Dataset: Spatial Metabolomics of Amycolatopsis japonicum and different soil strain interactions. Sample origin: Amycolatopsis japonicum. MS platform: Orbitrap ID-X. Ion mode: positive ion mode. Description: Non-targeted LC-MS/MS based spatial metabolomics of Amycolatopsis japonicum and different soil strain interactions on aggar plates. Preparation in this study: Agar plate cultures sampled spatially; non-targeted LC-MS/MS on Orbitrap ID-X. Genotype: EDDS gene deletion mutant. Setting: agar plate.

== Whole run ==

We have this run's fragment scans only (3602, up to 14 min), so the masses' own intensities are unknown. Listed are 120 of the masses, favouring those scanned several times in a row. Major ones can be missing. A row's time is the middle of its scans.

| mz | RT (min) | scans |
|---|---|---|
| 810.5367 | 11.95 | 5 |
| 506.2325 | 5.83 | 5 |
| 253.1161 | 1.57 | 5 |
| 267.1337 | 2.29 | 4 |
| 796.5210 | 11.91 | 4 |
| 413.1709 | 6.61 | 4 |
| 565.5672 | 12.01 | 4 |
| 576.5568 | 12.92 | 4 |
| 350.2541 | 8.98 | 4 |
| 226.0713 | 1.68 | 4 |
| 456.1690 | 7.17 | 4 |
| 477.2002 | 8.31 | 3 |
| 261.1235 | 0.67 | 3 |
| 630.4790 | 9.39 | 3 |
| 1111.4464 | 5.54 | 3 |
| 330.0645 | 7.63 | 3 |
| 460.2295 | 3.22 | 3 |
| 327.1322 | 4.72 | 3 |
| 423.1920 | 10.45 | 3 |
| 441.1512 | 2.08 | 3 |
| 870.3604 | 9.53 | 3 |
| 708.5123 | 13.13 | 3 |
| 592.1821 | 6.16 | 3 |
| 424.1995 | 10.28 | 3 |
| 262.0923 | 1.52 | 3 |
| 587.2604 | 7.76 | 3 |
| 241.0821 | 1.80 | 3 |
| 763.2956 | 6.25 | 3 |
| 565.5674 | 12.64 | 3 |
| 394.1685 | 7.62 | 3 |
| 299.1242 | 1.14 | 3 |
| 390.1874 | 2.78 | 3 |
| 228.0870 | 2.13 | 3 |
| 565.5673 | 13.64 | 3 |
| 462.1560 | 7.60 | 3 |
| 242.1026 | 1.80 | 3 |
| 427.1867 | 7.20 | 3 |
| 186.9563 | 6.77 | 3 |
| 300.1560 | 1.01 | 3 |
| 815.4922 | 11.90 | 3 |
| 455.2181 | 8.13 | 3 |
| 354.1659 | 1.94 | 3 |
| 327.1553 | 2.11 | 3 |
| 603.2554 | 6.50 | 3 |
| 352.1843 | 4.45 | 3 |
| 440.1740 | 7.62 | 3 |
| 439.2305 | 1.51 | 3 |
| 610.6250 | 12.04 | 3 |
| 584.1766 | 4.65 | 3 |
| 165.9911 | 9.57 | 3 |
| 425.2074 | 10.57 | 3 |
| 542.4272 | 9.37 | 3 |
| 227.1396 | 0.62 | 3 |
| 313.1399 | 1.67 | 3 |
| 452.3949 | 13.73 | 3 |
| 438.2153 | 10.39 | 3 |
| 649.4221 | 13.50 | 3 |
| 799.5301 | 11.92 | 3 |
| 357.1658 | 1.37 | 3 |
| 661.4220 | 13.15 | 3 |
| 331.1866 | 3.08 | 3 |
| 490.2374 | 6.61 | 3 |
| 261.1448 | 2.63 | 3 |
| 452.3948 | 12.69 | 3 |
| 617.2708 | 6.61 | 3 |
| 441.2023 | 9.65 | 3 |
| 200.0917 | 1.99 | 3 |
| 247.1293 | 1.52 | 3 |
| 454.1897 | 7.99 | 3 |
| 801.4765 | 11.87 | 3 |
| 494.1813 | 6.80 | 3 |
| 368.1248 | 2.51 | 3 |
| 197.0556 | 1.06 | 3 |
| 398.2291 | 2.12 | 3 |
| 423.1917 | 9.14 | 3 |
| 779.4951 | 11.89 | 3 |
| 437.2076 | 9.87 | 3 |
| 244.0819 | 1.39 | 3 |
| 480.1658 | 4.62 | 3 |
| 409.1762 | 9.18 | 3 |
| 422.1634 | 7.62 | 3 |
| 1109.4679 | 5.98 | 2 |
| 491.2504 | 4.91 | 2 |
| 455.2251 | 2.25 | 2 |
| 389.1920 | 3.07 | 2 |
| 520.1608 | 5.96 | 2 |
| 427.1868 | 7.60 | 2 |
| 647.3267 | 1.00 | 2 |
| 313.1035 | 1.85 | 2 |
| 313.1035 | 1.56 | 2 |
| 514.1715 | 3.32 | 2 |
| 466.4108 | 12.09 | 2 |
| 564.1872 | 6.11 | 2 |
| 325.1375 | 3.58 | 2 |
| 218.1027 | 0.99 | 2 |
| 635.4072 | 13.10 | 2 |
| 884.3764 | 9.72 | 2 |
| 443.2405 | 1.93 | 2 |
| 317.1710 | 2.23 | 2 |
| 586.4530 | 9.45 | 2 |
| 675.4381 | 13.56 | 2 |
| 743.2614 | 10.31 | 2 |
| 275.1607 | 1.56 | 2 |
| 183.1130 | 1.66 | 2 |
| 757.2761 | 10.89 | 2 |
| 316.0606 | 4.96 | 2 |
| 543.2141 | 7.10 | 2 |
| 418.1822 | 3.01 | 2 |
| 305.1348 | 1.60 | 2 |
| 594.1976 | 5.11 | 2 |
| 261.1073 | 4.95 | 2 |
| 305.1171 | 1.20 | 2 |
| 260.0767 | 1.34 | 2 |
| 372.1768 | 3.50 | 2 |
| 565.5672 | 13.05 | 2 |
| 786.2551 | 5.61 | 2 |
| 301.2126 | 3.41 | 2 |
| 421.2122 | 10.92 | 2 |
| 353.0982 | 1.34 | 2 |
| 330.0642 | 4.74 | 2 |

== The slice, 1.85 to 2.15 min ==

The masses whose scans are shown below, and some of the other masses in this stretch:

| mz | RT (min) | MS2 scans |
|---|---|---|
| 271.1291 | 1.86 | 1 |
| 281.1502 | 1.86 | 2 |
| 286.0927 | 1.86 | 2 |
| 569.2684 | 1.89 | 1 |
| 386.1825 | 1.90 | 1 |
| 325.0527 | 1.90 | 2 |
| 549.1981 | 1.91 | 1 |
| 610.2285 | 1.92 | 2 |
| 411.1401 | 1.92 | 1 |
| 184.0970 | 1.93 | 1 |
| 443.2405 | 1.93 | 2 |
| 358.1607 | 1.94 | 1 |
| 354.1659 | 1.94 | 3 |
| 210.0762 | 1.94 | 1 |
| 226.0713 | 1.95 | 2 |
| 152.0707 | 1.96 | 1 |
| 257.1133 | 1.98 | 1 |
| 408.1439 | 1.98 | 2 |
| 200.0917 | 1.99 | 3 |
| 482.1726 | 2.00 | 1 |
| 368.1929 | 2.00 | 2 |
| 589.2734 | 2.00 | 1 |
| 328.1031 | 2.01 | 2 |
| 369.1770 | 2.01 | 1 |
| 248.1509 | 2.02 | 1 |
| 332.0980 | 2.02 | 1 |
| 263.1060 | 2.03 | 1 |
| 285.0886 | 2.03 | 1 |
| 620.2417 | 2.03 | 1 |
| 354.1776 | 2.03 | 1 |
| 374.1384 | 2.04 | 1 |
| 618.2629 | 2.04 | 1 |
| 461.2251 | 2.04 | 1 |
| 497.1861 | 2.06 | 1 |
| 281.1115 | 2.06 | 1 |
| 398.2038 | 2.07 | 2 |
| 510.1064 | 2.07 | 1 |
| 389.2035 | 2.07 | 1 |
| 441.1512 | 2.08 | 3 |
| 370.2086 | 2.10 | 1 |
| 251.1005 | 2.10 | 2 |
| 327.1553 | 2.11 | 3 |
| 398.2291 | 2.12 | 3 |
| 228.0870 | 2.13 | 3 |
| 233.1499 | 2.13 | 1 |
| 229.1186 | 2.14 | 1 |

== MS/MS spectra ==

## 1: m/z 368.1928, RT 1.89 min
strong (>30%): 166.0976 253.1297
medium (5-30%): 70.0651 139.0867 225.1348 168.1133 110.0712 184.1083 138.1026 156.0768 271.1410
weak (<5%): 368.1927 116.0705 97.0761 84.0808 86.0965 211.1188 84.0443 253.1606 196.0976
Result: Tentative composition C16H26N5O5+.
Peaks:
  m/z 368.1927 precursor
  m/z 253.1297 C11H17N4O3+
  m/z 225.1348 C10H17N4O2+
  m/z 184.1083 C8H14N3O2+
  m/z 168.1133 C8H14N3O+
  m/z 166.0976 C8H12N3O+
  m/z 156.0768 C6H10N3O2+
  m/z 139.0867 C7H11N2O+
  m/z 138.1026 C7H12N3+
  m/z 116.0705 C5H10NO2+
  m/z 110.0712 C5H8N3+
  m/z 70.0651 C4H8N+

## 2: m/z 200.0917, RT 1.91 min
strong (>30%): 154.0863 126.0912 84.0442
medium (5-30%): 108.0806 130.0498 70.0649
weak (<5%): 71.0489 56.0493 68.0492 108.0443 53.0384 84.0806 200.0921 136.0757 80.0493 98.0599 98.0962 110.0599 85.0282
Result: Ion formula C9H14NO4+; adduct and structure open. Likely class: Carboxylic acids and derivatives.
Peaks:
  m/z 200.0921 precursor
  m/z 154.0863 C8H12NO2+ (CH2O2 lost)
  m/z 130.0498 C5H8NO3+ (C4H6O lost)
  m/z 126.0912 C7H12NO+ (C2H2O3 lost)
  m/z 108.0806 C7H10N+ (C2H4O4 lost)
  m/z 84.0442 C4H6NO+
  m/z 71.0489 C4H7O+
  m/z 70.0649 C4H8N+
  m/z 56.0493 C3H6N+

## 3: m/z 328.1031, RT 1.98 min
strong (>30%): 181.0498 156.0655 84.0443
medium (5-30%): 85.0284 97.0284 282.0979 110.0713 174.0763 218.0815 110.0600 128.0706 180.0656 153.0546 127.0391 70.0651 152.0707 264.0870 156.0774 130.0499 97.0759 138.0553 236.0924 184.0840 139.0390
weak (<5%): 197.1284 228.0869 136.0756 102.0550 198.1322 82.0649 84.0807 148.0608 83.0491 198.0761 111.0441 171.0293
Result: Ion C14H18NO8+, likely [M+H]+ of C14H17NO8; structure open. Likely class: Carboxylic acids and derivatives.
Peaks:
  m/z 282.0979 C13H16NO6+ (CH2O2 lost)
  m/z 264.0870 C13H14NO5+ (CH2O2 + H2O lost)
  m/z 236.0924 C12H14NO4+ (C2H4O4 lost)
  m/z 228.0869 C10H14NO5+
  m/z 218.0815 C12H12NO3+
  m/z 181.0498 C9H9O4+
  m/z 180.0656 C9H10NO3+
  m/z 174.0763 C7H12NO4+
  m/z 156.0655 C7H10NO3+
  m/z 153.0546 C8H9O3+
  m/z 152.0707 C8H10NO2+
  m/z 148.0608 C5H10NO4+
  m/z 139.0390 C7H7O3+
  m/z 138.0553 C7H8NO2+
  m/z 136.0756 C8H10NO+
  m/z 130.0499 C5H8NO3+
  m/z 128.0706 C6H10NO2+
  m/z 127.0391 C6H7O3+
  m/z 110.0600 C6H8NO+
  m/z 102.0550 C4H8NO2+
  m/z 97.0284 C5H5O2+
  m/z 85.0284 C4H5O2+
  m/z 84.0807 C5H10N+
  m/z 84.0443 C4H6NO+
  m/z 83.0491 C5H7O+
  m/z 82.0649 C5H8N+
  m/z 70.0651 C4H8N+

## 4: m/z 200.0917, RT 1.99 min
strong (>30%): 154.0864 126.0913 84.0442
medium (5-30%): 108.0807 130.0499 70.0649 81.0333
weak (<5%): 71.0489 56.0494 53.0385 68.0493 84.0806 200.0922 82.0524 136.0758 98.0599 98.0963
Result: Ion formula C9H14NO4+; adduct and structure open. Likely class: Carboxylic acids and derivatives.
Peaks:
  m/z 200.0922 precursor
  m/z 154.0864 C8H12NO2+ (CH2O2 lost)
  m/z 130.0499 C5H8NO3+ (C4H6O lost)
  m/z 126.0913 C7H12NO+ (C2H2O3 lost)
  m/z 108.0807 C7H10N+ (C2H4O4 lost)
  m/z 84.0442 C4H6NO+
  m/z 81.0333 C5H5O+
  m/z 71.0489 C4H7O+
  m/z 70.0649 C4H8N+
  m/z 56.0494 C3H6N+

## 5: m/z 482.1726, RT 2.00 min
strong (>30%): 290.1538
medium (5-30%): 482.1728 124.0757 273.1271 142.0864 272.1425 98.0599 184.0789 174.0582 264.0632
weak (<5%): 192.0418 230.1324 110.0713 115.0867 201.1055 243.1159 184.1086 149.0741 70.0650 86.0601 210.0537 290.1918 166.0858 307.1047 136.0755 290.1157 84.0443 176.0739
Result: Fragments with one fitting formula: 142.0864 C7H12NO2+, 124.0757 C7H10NO+, 98.0599 C5H8NO+. Candidate ion formulas, none certain: C23H29N3NaO5S+, score 0.19.

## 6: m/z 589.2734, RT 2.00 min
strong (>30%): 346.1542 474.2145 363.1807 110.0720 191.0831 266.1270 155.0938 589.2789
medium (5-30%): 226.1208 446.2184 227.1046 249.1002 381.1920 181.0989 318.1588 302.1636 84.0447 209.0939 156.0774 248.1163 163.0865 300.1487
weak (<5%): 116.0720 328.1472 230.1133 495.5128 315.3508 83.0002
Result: Ion C26H37N8O8+, likely [M+H]+ of C26H36N8O8; structure open.
Peaks:
  m/z 589.2789 precursor
  m/z 346.1542 C21H20N3O2+
  m/z 328.1472 C9H22N5O8+
  m/z 318.1588 C18H18N6+•
  m/z 300.1487 C20H18N3+
  m/z 230.1133 C9H16N3O4+
  m/z 227.1046 C11H11N6+
  m/z 163.0865 C9H11N2O+
  m/z 156.0774 C6H10N3O2+
  m/z 110.0720 C5H8N3+
  m/z 84.0447 C4H6NO+
Candidates for C26H36N8O8 [M+H]+, with the chance of each:
  NC(=O)CCC(NC(=O)C(Cc1cnc[nH]1)NC(=O)C1CCCN1C(=O)C1CCC(=O)N1)C(=O)N1CCCC1C(=O)O (in silico) 14%
  something else 86%

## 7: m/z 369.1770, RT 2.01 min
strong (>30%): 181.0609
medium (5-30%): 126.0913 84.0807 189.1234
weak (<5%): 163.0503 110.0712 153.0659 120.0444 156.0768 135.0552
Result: Ion formula C16H25N4O6+; adduct and structure open. Another ion of the same compound would help confirm this.
Peaks:
  m/z 189.1234 C8H17N2O3+
  m/z 181.0609 C8H9N2O3+
  m/z 163.0503 C8H7N2O2+
  m/z 126.0913 C7H12NO+
  m/z 84.0807 C5H10N+

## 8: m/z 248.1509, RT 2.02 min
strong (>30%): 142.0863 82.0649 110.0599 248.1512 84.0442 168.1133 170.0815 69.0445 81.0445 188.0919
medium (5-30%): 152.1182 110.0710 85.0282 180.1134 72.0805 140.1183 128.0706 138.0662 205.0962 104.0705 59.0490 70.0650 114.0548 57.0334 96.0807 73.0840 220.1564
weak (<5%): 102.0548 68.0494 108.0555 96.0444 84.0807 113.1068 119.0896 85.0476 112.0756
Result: Fragments with one fitting formula: 168.1133 C8H14N3O+, 152.1182 C8H14N3+, 142.0863 C7H12NO2+, 140.1183 C7H14N3+, 138.0662 C6H8N3O+, 128.0706 C6H10NO2+, 114.0548 C5H8NO2+, 110.0710 C5H8N3+, 104.0705 C4H10NO2+, 96.0807 C6H10N+, 85.0282 C4H5O2+, 84.0442 C4H6NO+, 82.0649 C5H8N+, 81.0445 C4H5N2+, 72.0805 C4H10N+, 70.0650 C4H8N+, 69.0445 C3H5N2+, 59.0490 C3H7O+, 57.0334 C3H5O+. Possible markers: 110.0710 (histidine immonium), 84.0442 (glutamate or glutamine fragment).

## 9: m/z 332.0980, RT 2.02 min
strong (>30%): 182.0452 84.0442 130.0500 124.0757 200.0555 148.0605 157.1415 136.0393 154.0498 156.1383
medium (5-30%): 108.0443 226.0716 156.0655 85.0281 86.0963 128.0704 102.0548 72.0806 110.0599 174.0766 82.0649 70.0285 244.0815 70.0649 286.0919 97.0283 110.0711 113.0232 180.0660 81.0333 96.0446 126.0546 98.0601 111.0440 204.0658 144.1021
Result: Ion formula C13H18NO9+; adduct and structure open. Likely class: Carboxylic acids and derivatives.
Peaks:
  m/z 286.0919 C12H16NO7+ (CH2O2 lost)
  m/z 244.0815 C10H14NO6+ (C3H4O3 lost)
  m/z 226.0716 C10H12NO5+
  m/z 204.0658 C11H10NO3+
  m/z 200.0555 C8H10NO5+
  m/z 182.0452 C8H8NO4+
  m/z 180.0660 C9H10NO3+
  m/z 174.0766 C7H12NO4+
  m/z 156.0655 C7H10NO3+
  m/z 154.0498 C7H8NO3+
  m/z 148.0605 C5H10NO4+
  m/z 144.1021 C7H14NO2+
  m/z 136.0393 C7H6NO2+
  m/z 130.0500 C5H8NO3+
  m/z 128.0704 C6H10NO2+
  m/z 126.0546 C6H8NO2+
  m/z 124.0757 C7H10NO+
  m/z 113.0232 C5H5O3+
  m/z 111.0440 C6H7O2+
  m/z 110.0599 C6H8NO+
  m/z 108.0443 C6H6NO+
  m/z 102.0548 C4H8NO2+
  m/z 98.0601 C5H8NO+
  m/z 97.0283 C5H5O2+
  m/z 96.0446 C5H6NO+
  m/z 86.0963 C5H12N+
  m/z 85.0281 C4H5O2+
  m/z 84.0442 C4H6NO+
  m/z 82.0649 C5H8N+
  m/z 81.0333 C5H5O+
  m/z 72.0806 C4H10N+
  m/z 70.0649 C4H8N+
  m/z 70.0285 C3H4NO+

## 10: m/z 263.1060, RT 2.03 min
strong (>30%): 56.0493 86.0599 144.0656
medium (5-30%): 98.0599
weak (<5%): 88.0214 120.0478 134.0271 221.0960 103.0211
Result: Likely 2-acetamido-4-(2-acetamidoethylsulfanyl)butanoic acid, CC(=O)NCCSCCC(NC(C)=O)C(=O)O (C10H18N2O4S, [M+H]+). Likely class: Carboxylic acids and derivatives.
Peaks:
  m/z 144.0656 C6H10NO3+
  m/z 98.0599 C5H8NO+
  m/z 88.0214 C3H6NS+
  m/z 86.0599 C4H8NO+
  m/z 56.0493 C3H6N+
Candidates for C10H18N2O4S [M+H]+, with the chance of each:
  2-acetamido-4-(2-acetamidoethylsulfanyl)butanoic acid, CC(=O)NCCSCCC(NC(C)=O)C(=O)O 71%
  something else 29%

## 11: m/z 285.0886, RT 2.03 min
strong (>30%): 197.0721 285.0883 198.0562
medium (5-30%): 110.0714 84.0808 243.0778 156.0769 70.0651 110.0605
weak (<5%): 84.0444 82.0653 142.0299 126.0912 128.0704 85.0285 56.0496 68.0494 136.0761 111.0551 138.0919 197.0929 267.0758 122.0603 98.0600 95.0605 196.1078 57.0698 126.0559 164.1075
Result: Comes out with scan 10, and together they fit one molecule, C10H18N2O4S, as [M+H]+ there and [M+Na]+ here. Tentatively 2-acetamido-4-(2-acetamidoethylsulfanyl)butanoic acid, CC(=O)NCCSCCC(NC(C)=O)C(=O)O (C10H18N2O4S, [M+Na]+). Likely class: Carboxylic acids and derivatives. Another ion of the same compound would help confirm this.
Peaks:
  m/z 285.0883 precursor
  m/z 243.0778 C8H16N2NaO3S+ (C2H2O lost)
  m/z 198.0562 C7H13NNaO2S+ (C3H5NO2 lost)
  m/z 197.0721 C7H14N2NaOS+ (C3H4O3 lost)
  m/z 142.0299 C4H9NNaOS+
  m/z 110.0605 C6H8NO+
  m/z 84.0808 C5H10N+
  m/z 84.0444 C4H6NO+
  m/z 82.0653 C5H8N+
  m/z 70.0651 C4H8N+

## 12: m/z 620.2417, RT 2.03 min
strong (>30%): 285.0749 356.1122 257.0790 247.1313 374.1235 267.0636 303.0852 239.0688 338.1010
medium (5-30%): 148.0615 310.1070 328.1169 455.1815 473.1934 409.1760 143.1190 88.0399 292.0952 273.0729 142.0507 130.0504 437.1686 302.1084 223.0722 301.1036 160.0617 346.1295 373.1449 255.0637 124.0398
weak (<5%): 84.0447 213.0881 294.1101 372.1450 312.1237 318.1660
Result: Fragments with one fitting formula: 160.0617 C7H6N5+, 148.0615 C6H6N5+, 130.0504 C5H8NO3+, 124.0398 C6H6NO2+.

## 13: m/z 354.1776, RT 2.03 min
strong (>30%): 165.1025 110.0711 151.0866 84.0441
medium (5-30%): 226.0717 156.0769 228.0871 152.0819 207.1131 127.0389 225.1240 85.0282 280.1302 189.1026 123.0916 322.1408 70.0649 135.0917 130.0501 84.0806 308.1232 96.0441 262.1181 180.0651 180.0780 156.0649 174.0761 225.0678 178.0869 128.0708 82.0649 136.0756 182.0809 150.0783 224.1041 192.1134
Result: Tentative composition C15H24N5O5+.
Peaks:
  m/z 308.1232 C14H18N3O5+ (CH6N2 lost)
  m/z 262.1181 C13H16N3O3+ (C2H8N2O2 lost)
  m/z 228.0871 C10H14NO5+
  m/z 226.0717 C10H12NO5+
  m/z 225.1240 C11H17N2O3+
  m/z 207.1131 C11H15N2O2+
  m/z 192.1134 C10H14N3O+
  m/z 189.1026 C11H13N2O+
  m/z 182.0809 C9H12NO3+
  m/z 180.0651 C9H10NO3+
  m/z 178.0869 C10H12NO2+
  m/z 174.0761 C7H12NO4+
  m/z 165.1025 C9H13N2O+
  m/z 156.0769 C6H10N3O2+
  m/z 156.0649 C7H10NO3+
  m/z 152.0819 C7H10N3O+
  m/z 151.0866 C8H11N2O+
  m/z 150.0783 C6H8N5+
  m/z 136.0756 C8H10NO+
  m/z 135.0917 C8H11N2+
  m/z 130.0501 C5H8NO3+
  m/z 128.0708 C6H10NO2+
  m/z 127.0389 C6H7O3+
  m/z 123.0916 C7H11N2+
  m/z 110.0711 C5H8N3+
  m/z 96.0441 C5H6NO+
  m/z 85.0282 C4H5O2+
  m/z 84.0806 C5H10N+
  m/z 84.0441 C4H6NO+
  m/z 82.0649 C5H8N+
  m/z 70.0649 C4H8N+

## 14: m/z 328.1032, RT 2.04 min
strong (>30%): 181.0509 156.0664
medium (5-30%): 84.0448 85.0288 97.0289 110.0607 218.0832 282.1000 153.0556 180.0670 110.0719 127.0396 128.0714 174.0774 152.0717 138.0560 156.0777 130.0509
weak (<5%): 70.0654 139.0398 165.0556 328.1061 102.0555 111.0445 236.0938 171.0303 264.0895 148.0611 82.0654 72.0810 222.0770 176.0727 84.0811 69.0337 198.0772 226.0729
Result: Ion formula C14H18NO8+; adduct and structure open. This scan alone may not settle the call.

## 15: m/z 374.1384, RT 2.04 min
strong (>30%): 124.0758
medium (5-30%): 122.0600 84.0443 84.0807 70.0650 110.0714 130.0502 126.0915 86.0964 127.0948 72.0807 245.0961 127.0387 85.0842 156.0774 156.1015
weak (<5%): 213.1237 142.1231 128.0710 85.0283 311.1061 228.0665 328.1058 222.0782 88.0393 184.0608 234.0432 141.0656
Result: Candidate ion formulas, none certain: C15H24N3O6S+, score 0.52. Top candidate: [M+H]+ of C15H23N3O6S. If C15H24N3O6S+: assigned product ions: 245.0961 C10H17N2O3S+, 213.1237 C10H17N2O3+, 156.1015 C8H14NO2+, 156.0774 C6H10N3O2+, 142.1231 C8H16NO+, 130.0502 C5H8NO3+, 127.0387 C6H7O3+, 126.0915 C7H12NO+, 124.0758 C7H10NO+, 122.0600 C7H8NO+, 110.0714 C5H8N3+, 86.0964 C5H12N+, 84.0807 C5H10N+, 84.0443 C4H6NO+, 72.0807 C4H10N+, 70.0650 C4H8N+.

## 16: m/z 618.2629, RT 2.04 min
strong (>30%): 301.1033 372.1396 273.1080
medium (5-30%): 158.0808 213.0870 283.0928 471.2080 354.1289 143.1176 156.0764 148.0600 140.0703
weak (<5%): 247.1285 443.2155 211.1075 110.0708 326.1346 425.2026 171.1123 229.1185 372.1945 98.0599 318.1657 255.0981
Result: Fragments with one fitting formula: 158.0808 C7H12NO3+, 156.0764 C6H10N3O2+, 143.1176 C7H15N2O+, 140.0703 C7H10NO2+.

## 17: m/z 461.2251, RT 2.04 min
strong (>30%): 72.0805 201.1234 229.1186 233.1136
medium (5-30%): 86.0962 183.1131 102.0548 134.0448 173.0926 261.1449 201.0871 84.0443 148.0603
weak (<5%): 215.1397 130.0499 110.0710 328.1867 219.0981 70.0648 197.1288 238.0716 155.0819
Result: Ion C19H33N4O9+, likely [M+H]+ of C19H32N4O9; structure open.
Peaks:
  m/z 261.1449 C11H21N2O5+
  m/z 233.1136 C9H17N2O5+
  m/z 229.1186 C10H17N2O4+
  m/z 215.1397 C10H19N2O3+
  m/z 201.1234 C9H17N2O3+
  m/z 201.0871 C8H13N2O4+
  m/z 183.1131 C9H15N2O2+
  m/z 173.0926 C7H13N2O3+
  m/z 148.0603 C5H10NO4+
  m/z 134.0448 C4H8NO4+
  m/z 130.0499 C5H8NO3+
  m/z 102.0548 C4H8NO2+
  m/z 86.0962 C5H12N+
  m/z 84.0443 C4H6NO+
  m/z 72.0805 C4H10N+

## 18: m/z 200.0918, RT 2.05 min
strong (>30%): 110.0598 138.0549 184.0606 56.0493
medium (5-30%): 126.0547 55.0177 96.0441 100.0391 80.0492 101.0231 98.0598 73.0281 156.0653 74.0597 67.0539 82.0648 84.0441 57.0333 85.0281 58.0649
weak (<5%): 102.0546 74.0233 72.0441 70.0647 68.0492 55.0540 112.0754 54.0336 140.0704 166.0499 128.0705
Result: Ion formula C9H14NO4+; adduct and structure open.
Peaks:
  m/z 184.0606 C8H10NO4+ (CH4 lost)
  m/z 156.0653 C7H10NO3+ (C2H4O lost)
  m/z 138.0549 C7H8NO2+ (C2H6O2 lost)
  m/z 126.0547 C6H8NO2+ (C3H6O2 lost)
  m/z 110.0598 C6H8NO+ (C3H6O3 lost)
  m/z 102.0546 C4H8NO2+ (C5H6O2 lost)
  m/z 101.0231 C4H5O3+ (C5H9NO lost)
  m/z 100.0391 C4H6NO2+
  m/z 98.0598 C5H8NO+
  m/z 96.0441 C5H6NO+
  m/z 85.0281 C4H5O2+
  m/z 84.0441 C4H6NO+
  m/z 82.0648 C5H8N+
  m/z 80.0492 C5H6N+
  m/z 74.0597 C3H8NO+
  m/z 74.0233 C2H4NO2+
  m/z 73.0281 C3H5O2+
  m/z 67.0539 C5H7+
  m/z 58.0649 C3H8N+
  m/z 57.0333 C3H5O+
  m/z 56.0493 C3H6N+
  m/z 55.0177 C3H3O+

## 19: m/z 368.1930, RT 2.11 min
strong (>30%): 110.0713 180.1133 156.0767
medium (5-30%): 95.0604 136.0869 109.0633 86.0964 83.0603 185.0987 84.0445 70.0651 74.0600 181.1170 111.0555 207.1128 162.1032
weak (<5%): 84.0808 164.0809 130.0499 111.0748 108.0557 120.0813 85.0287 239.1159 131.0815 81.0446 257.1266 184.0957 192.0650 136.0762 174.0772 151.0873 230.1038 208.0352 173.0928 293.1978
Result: Tentative composition C16H26N5O5+.
Peaks:
  m/z 207.1128 C11H15N2O2+
  m/z 180.1133 C9H14N3O+
  m/z 164.0809 C8H10N3O+
  m/z 162.1032 C9H12N3+
  m/z 156.0767 C6H10N3O2+
  m/z 136.0869 C7H10N3+
  m/z 130.0499 C5H8NO3+
  m/z 111.0555 C5H7N2O+
  m/z 110.0713 C5H8N3+
  m/z 109.0633 C5H7N3+•
  m/z 95.0604 C5H7N2+
  m/z 86.0964 C5H12N+
  m/z 84.0808 C5H10N+
  m/z 84.0445 C4H6NO+
  m/z 83.0603 C4H7N2+
  m/z 74.0600 C3H8NO+
  m/z 70.0651 C4H8N+

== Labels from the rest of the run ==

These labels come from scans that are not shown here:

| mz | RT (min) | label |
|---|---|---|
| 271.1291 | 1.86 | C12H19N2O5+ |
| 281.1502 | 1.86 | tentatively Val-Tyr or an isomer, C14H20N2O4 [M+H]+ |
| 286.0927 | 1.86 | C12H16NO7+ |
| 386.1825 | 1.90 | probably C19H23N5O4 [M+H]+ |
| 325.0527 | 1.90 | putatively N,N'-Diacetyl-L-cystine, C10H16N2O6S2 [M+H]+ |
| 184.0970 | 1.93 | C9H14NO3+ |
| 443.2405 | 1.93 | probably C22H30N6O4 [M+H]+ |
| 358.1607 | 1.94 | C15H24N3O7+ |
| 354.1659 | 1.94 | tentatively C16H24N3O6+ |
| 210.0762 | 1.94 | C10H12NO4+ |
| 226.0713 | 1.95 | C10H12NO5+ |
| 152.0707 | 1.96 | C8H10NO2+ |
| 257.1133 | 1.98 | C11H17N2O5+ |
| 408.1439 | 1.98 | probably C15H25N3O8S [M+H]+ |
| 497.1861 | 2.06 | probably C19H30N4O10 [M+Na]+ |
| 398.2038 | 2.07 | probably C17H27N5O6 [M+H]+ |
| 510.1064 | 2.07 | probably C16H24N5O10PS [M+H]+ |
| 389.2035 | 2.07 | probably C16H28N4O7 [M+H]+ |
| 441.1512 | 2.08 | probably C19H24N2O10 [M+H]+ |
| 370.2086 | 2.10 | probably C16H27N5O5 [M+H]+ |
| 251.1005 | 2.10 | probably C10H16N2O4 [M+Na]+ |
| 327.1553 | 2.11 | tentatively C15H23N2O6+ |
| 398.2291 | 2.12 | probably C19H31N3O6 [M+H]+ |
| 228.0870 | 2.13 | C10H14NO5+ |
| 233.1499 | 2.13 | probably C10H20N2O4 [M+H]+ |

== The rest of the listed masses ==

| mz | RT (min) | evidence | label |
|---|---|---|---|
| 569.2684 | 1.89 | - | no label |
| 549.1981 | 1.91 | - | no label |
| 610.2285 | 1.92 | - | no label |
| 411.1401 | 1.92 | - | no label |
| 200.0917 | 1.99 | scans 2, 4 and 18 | C9H14NO4+ |
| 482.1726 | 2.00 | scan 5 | no label |
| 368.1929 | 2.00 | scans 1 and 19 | tentatively C16H26N5O5+ |
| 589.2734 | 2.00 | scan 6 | probably C26H36N8O8 [M+H]+ |
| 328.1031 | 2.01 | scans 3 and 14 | probably C14H17NO8 [M+H]+ |
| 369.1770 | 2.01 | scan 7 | probably C16H25N4O6+ |
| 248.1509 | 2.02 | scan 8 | no label |
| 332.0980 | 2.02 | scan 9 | C13H18NO9+ |
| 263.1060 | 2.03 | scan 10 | likely 2-acetamido-4-(2-acetamidoethylsulfanyl)butanoic acid, C10H18N2O4S [M+H]+ |
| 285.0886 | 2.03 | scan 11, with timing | probably [M+Na]+ of the molecule that gives 263.1060 (C10H18N2O4S) |
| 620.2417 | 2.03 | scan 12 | no label |
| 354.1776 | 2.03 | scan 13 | tentatively C15H24N5O5+ |
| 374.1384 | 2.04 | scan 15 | no label |
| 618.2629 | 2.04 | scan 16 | no label |
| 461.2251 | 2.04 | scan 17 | probably C19H32N4O9 [M+H]+ |
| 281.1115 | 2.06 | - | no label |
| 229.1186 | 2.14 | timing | probably [M+H]+ of the molecule that gives 251.1005 (C10H16N2O4) |

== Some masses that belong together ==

- At 2.03 min, 2 masses probably come from one molecule, likely 2-acetamido-4-(2-acetamidoethylsulfanyl)butanoic acid (C10H18N2O4S): 263.1060 [M+H]+ and 285.0886 [M+Na]+.
- At 2.10 min, 2 masses probably come from one molecule, C10H16N2O4: 251.1005 [M+Na]+ and 229.1186 [M+H]+.